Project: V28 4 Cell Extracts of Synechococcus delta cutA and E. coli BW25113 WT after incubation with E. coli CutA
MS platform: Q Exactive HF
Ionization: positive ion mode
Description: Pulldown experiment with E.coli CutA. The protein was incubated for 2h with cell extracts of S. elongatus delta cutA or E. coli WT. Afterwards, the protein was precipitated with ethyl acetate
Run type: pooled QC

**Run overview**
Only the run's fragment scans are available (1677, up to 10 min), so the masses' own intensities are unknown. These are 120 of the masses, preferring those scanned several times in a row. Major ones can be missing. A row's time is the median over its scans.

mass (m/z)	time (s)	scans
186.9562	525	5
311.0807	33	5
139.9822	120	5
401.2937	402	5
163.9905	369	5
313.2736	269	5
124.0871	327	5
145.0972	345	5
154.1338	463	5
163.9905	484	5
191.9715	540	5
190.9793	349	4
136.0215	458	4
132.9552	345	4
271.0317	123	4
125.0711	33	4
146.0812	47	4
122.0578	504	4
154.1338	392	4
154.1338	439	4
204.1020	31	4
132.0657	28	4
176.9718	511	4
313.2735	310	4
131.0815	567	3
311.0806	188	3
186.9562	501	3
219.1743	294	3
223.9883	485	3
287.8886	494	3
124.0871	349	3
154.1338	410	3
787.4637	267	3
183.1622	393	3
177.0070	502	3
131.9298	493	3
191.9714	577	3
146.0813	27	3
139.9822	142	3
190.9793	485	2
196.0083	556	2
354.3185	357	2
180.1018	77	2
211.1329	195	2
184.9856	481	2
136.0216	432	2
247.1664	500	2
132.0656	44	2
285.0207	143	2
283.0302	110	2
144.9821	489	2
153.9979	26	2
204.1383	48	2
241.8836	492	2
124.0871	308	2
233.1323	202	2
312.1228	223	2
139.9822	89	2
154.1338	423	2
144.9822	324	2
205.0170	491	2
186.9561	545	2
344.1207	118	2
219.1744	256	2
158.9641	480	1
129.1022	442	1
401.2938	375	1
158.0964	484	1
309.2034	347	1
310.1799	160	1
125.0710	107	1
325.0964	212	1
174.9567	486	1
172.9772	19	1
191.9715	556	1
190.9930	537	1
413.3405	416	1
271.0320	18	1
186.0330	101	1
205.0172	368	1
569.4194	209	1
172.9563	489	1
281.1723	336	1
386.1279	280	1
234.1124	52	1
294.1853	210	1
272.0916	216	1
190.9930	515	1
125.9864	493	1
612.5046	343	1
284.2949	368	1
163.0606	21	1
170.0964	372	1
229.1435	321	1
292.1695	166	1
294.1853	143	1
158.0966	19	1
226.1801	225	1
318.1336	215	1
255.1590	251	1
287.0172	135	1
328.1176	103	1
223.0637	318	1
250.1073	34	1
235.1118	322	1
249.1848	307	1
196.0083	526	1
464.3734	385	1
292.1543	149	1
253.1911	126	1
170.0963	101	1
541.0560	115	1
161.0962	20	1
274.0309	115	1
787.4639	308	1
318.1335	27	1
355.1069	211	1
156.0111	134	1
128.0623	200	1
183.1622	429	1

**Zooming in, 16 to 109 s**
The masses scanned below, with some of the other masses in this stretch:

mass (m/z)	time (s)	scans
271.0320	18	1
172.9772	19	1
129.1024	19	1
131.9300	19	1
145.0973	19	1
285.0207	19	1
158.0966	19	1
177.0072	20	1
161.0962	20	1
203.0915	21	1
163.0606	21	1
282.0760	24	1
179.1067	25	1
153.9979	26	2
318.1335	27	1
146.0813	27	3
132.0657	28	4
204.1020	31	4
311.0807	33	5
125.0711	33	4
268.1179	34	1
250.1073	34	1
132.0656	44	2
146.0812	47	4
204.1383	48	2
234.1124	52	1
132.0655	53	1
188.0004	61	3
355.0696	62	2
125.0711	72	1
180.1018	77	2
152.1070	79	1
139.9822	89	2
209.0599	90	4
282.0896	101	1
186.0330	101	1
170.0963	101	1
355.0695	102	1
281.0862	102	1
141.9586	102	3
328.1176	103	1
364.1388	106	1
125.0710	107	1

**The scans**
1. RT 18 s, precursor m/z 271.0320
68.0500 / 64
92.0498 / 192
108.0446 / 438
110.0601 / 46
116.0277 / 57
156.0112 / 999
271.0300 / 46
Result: Neutral formula C9H10N4O2S2 ([M+H]+); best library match sulfamethizole, SMILES Cc1nnc(NS(=O)(=O)c2ccc(N)cc2)s1. Class: Benzenoids > Benzene and substituted derivatives.
Annotated peaks: m/z 68.0500 C4H6N+; m/z 92.0498 C6H6N+ from *c1ccc(N)cc1; m/z 108.0446 C6H6NO+ (C3H5N3OS2 lost); m/z 110.0601 C6H8NO+ (C3H3N3OS2 lost); m/z 116.0277 C3H6N3S+ (C6H5NO2S lost); m/z 156.0112 C6H6NO2S+ from *S(=O)(=O)c1ccc(N)cc1; m/z 271.0300 precursor

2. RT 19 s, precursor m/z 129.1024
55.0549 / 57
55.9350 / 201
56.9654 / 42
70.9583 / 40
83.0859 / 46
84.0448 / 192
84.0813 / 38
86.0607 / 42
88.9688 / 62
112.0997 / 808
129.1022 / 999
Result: Composition C6H13N2O+; not identified further.
Annotated peaks: m/z 55.0549 C4H7+ (C2H6N2O lost); m/z 84.0448 C4H6NO+ (C2H7N lost); m/z 84.0813 C5H10N+ (CH3NO lost); m/z 86.0607 C4H8NO+ (C2H5N lost); m/z 129.1022 precursor

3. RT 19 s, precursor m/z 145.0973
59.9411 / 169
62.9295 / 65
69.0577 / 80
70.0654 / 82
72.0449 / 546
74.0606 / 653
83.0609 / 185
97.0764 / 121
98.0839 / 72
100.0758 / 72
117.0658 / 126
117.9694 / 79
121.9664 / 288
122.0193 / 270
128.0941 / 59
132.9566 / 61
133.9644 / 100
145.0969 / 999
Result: Composition C6H13N2O2+; not identified further.
Annotated peaks: m/z 70.0654 C4H8N+ (C2H5NO2 lost); m/z 72.0449 C3H6NO+ (C3H7NO lost); m/z 74.0606 C3H8NO+ (C3H5NO lost); m/z 83.0609 C4H7N2+ (C2H6O2 lost); m/z 97.0764 C5H9N2+ (CH4O2 lost); m/z 100.0758 C5H10NO+ (CH3NO lost); m/z 117.0658 C4H9N2O2+ (C2H4 lost); m/z 145.0969 precursor

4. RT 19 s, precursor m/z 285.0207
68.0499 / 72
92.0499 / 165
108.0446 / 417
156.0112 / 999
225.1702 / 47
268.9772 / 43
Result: Putatively Sulfachloropyridazine (C10H9ClN4O2S, [M+H]+): Nc1ccc(S(=O)(=O)Nc2ccc(Cl)nn2)cc1. Class: Benzene and substituted derivatives.
Annotated peaks: m/z 68.0499 C4H6N+; m/z 92.0499 C6H6N+ from *c1ccc(N)cc1; m/z 108.0446 C6H6NO+ (C4H4ClN3OS lost); m/z 156.0112 C6H6NO2S+ from *S(=O)(=O)c1ccc(N)cc1

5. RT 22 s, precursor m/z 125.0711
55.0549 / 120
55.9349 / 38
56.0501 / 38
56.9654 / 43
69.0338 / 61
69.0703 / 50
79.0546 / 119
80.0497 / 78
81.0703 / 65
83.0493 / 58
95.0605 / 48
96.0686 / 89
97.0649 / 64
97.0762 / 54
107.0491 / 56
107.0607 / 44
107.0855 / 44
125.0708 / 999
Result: Composition C6H9N2O+; not identified further.
Annotated peaks: m/z 55.0549 C4H7+ (C2H2N2O lost); m/z 56.0501 C3H6N+ (C3H3NO lost); m/z 69.0338 C4H5O+ (C2H4N2 lost); m/z 69.0703 C5H9+ (CN2O lost); m/z 80.0497 C5H6N+ (CH3NO lost); m/z 83.0493 C5H7O+ (CH2N2 lost); m/z 95.0605 C5H7N2+ (CH2O lost); m/z 97.0762 C5H9N2+ (CO lost); m/z 107.0607 C6H7N2+ (H2O lost); m/z 125.0708 precursor

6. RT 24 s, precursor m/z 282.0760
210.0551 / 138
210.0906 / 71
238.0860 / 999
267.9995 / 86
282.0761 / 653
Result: Likely formula C16H11NO4 ([M+H]+, ion C16H12NO4+).
Annotated peaks: m/z 210.0551 C13H8NO2+ (C3H4O2 lost); m/z 210.0906 C14H12NO+ (C2O3 lost); m/z 238.0860 C15H12NO2+ (CO2 lost); m/z 282.0761 precursor

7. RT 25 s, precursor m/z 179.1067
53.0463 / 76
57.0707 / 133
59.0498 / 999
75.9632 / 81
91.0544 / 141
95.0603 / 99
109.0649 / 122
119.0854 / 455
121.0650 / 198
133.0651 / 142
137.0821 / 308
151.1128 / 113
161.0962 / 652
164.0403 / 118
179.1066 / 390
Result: Composition C11H15O2+; not identified further. Possibly formed in the source.
Annotated peaks: m/z 57.0707 C4H9+ (C7H6O2 lost); m/z 59.0498 C3H7O+ (C8H8O lost); m/z 91.0544 C7H7+ (C4H8O2 lost); m/z 109.0649 C7H9O+ (C4H6O lost); m/z 119.0854 C9H11+ (C2H4O2 lost); m/z 121.0650 C8H9O+ (C3H6O lost); m/z 133.0651 C9H9O+ (C2H6O lost); m/z 151.1128 C10H15O+ (CO lost); m/z 161.0962 C11H13O+ (H2O lost); m/z 179.1066 precursor

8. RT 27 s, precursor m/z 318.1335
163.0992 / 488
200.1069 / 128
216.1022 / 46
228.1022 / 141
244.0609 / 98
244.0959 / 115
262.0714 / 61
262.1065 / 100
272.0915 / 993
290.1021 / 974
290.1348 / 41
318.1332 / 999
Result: Likely formula C17H19NO5 ([M+H]+, ion C17H20NO5+).
Annotated peaks: m/z 163.0992 C10H13NO+•; m/z 200.1069 C13H14NO+ (C4H6O4 lost); m/z 216.1022 C13H14NO2+ (C4H6O3 lost); m/z 228.1022 C14H14NO2+ (C3H6O3 lost); m/z 244.0609 C13H10NO4+ (C4H10O lost); m/z 262.0714 C13H12NO5+ (C4H8 lost); m/z 272.0915 C15H14NO4+ (C2H6O lost); m/z 290.1021 C15H16NO5+ (C2H4 lost); m/z 318.1332 precursor

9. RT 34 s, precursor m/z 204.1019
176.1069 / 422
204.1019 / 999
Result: Composition C12H14NO2+; not identified further.
Annotated peaks: m/z 176.1069 C11H14NO+ (CO lost); m/z 204.1019 precursor

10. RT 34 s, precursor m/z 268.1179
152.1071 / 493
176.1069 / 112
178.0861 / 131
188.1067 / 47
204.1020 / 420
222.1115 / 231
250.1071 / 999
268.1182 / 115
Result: Likely formula C13H17NO5 ([M+H]+, ion C13H18NO5+).
Annotated peaks: m/z 152.1071 C9H14NO+ (C4H4O4 lost); m/z 176.1069 C11H14NO+ (C2H4O4 lost); m/z 178.0861 C10H12NO2+ (C3H6O3 lost); m/z 188.1067 C12H14NO+ (CH4O4 lost); m/z 204.1020 C12H14NO2+ (CH2O2 + H2O lost); m/z 250.1071 C13H16NO4+ (H2O lost); m/z 268.1182 precursor

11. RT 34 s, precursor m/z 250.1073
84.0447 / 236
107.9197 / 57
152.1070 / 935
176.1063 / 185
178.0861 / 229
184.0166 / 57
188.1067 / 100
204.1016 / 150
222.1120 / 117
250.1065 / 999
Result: Comes out with scan 10, and the two masses fit one molecule, C13H17NO5, as [M+H]+ there and [M+H-H2O]+ here. That would make the ion C13H16NO4+.
Annotated peaks: m/z 84.0447 C4H6NO+ (C9H10O3 lost); m/z 152.1070 C9H14NO+ (C4H2O3 lost); m/z 176.1063 C11H14NO+ (C2H2O3 lost); m/z 178.0861 C10H12NO2+ (C3H4O2 lost); m/z 188.1067 C12H14NO+ (CH2O3 lost); m/z 204.1016 C12H14NO2+ (CH2O2 lost); m/z 222.1120 C12H16NO3+ (CO lost); m/z 250.1065 precursor

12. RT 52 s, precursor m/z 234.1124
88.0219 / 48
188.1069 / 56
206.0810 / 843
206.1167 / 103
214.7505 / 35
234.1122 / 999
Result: Likely formula C13H15NO3 ([M+H]+, ion C13H16NO3+).
Annotated peaks: m/z 188.1069 C12H14NO+ (CH2O2 lost); m/z 206.0810 C11H12NO3+ (C2H4 lost); m/z 234.1122 precursor

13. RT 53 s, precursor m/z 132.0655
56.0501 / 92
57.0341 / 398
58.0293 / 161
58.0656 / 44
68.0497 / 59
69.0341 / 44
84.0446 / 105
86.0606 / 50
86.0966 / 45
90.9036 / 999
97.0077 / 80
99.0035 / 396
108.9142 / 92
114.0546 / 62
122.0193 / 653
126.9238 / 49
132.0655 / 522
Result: Composition C5H10NO3+; not identified further. Some main peaks are unassigned, so the spectrum may be mixed.

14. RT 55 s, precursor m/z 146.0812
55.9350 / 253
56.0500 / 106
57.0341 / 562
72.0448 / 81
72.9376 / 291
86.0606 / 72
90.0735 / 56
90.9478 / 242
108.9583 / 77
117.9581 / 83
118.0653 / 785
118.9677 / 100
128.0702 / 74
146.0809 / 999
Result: Best ion formula, uncertain: C6H12NO3+.

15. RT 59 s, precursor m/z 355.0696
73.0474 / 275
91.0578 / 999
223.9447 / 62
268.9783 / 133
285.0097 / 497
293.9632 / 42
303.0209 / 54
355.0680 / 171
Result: Reads as siloxane background ion.

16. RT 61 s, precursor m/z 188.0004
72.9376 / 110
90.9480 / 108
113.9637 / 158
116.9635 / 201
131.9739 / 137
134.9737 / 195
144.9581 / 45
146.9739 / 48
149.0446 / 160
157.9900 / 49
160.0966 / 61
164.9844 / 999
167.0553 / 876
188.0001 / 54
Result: Reads as inorganic or metal-containing ion.

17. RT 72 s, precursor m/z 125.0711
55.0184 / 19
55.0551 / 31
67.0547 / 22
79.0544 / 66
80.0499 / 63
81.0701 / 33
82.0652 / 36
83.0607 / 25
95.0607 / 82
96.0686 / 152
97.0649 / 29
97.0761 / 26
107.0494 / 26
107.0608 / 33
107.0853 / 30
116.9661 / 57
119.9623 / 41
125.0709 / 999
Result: Composition C6H9N2O+; not identified further.
Annotated peaks: m/z 55.0184 C3H3O+ (C3H6N2 lost); m/z 55.0551 C4H7+ (C2H2N2O lost); m/z 67.0547 C5H7+ (CH2N2O lost); m/z 80.0499 C5H6N+ (CH3NO lost); m/z 82.0652 C5H8N+ (HNCO lost); m/z 83.0607 C4H7N2+ (C2H2O lost); m/z 95.0607 C5H7N2+ (CH2O lost); m/z 97.0761 C5H9N2+ (CO lost); m/z 107.0608 C6H7N2+ (H2O lost); m/z 125.0709 precursor

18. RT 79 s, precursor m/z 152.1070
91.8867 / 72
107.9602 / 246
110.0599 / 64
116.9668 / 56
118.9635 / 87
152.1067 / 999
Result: Likely formula C9H13NO ([M+H]+, ion C9H14NO+).

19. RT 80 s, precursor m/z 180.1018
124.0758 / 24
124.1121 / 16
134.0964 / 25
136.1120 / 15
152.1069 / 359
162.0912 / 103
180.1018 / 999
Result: Composition C10H14NO2+; not identified further.
Annotated peaks: m/z 124.0758 C7H10NO+ (C3H4O lost); m/z 124.1121 C8H14N+ (C2O2 lost); m/z 134.0964 C9H12N+ (CH2O2 lost); m/z 136.1120 C9H14N+ (CO2 lost); m/z 152.1069 C9H14NO+ (CO lost); m/z 162.0912 C10H12NO+ (H2O lost); m/z 180.1018 precursor

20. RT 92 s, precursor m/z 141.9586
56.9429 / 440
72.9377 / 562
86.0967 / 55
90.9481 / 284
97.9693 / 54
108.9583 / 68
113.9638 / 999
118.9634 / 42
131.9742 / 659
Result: Reads as inorganic or metal-containing ion.

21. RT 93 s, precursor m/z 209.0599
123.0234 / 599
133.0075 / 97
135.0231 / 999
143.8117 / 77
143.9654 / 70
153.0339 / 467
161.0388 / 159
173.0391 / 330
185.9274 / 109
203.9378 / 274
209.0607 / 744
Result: Formula candidates: C14H9O2+, score 0.89. Neutral losses: 2 H2O to 173.0391.

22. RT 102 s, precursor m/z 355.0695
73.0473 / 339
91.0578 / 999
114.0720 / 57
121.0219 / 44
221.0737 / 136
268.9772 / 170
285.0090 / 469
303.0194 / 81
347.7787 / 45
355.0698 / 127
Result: Reads as siloxane background ion.

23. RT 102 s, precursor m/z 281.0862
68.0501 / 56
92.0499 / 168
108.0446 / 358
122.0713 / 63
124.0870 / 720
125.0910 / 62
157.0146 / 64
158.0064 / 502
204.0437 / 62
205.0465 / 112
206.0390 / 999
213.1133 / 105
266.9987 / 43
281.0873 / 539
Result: No annotation.

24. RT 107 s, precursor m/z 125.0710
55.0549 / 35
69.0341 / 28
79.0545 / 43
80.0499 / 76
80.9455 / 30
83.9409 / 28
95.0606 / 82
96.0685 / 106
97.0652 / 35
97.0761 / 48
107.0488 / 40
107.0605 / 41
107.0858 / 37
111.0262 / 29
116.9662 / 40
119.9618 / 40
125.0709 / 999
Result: Likely formula C6H8N2O ([M+H]+, ion C6H9N2O+).
Annotated peaks: m/z 55.0549 C4H7+ (C2H2N2O lost); m/z 69.0341 C4H5O+ (C2H4N2 lost); m/z 80.0499 C5H6N+ (CH3NO lost); m/z 95.0606 C5H7N2+ (CH2O lost); m/z 97.0761 C5H9N2+ (CO lost); m/z 107.0605 C6H7N2+ (H2O lost); m/z 125.0709 precursor

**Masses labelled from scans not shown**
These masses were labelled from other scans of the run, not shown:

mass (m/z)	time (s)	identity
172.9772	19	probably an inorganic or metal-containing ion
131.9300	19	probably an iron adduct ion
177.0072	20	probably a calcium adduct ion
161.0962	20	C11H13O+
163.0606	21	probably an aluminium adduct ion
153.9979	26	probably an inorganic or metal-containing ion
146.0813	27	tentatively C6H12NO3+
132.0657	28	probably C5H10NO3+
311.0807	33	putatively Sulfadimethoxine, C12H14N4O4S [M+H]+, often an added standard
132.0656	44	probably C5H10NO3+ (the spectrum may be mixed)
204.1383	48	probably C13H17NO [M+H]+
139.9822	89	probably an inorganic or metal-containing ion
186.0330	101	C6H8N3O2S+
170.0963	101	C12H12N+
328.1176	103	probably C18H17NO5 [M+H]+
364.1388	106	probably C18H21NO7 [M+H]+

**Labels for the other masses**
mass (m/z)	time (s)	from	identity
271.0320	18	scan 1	putatively sulfamethizole, C9H10N4O2S2 [M+H]+, often an added standard
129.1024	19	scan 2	C6H13N2O+
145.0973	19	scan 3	C6H13N2O2+
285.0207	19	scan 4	putatively Sulfachloropyridazine, C10H9ClN4O2S [M+H]+, often an added standard
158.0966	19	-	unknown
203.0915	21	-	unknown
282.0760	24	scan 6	probably C16H11NO4 [M+H]+
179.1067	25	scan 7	C11H15O2+
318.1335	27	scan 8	probably C17H19NO5 [M+H]+
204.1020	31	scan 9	C12H14NO2+
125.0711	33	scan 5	C6H9N2O+
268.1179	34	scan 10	probably C13H17NO5 [M+H]+
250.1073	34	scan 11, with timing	probably [M+H-H2O]+ of the molecule that gives 268.1179 (C13H17NO5)
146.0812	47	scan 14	tentatively C6H12NO3+
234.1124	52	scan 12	probably C13H15NO3 [M+H]+
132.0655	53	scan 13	probably C5H10NO3+ (the spectrum may be mixed)
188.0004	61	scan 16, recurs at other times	probably an inorganic or metal-containing ion (perhaps background, or a peak's tail)
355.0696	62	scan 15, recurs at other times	probably a siloxane background ion (perhaps background, or a peak's tail)
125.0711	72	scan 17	C6H9N2O+
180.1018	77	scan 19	C10H14NO2+
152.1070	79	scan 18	probably C9H13NO [M+H]+
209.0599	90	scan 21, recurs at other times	unknown (perhaps background, or a peak's tail)
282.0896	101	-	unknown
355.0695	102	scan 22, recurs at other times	probably a siloxane background ion (perhaps background, or a peak's tail)
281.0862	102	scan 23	unknown
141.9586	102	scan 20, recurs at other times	probably an inorganic or metal-containing ion (perhaps background, or a peak's tail)
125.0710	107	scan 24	probably C6H8N2O [M+H]+

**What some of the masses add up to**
- At 34 s, 2 masses probably come from one molecule, C13H17NO5: 268.1179 [M+H]+ and 250.1073 [M+H-H2O]+.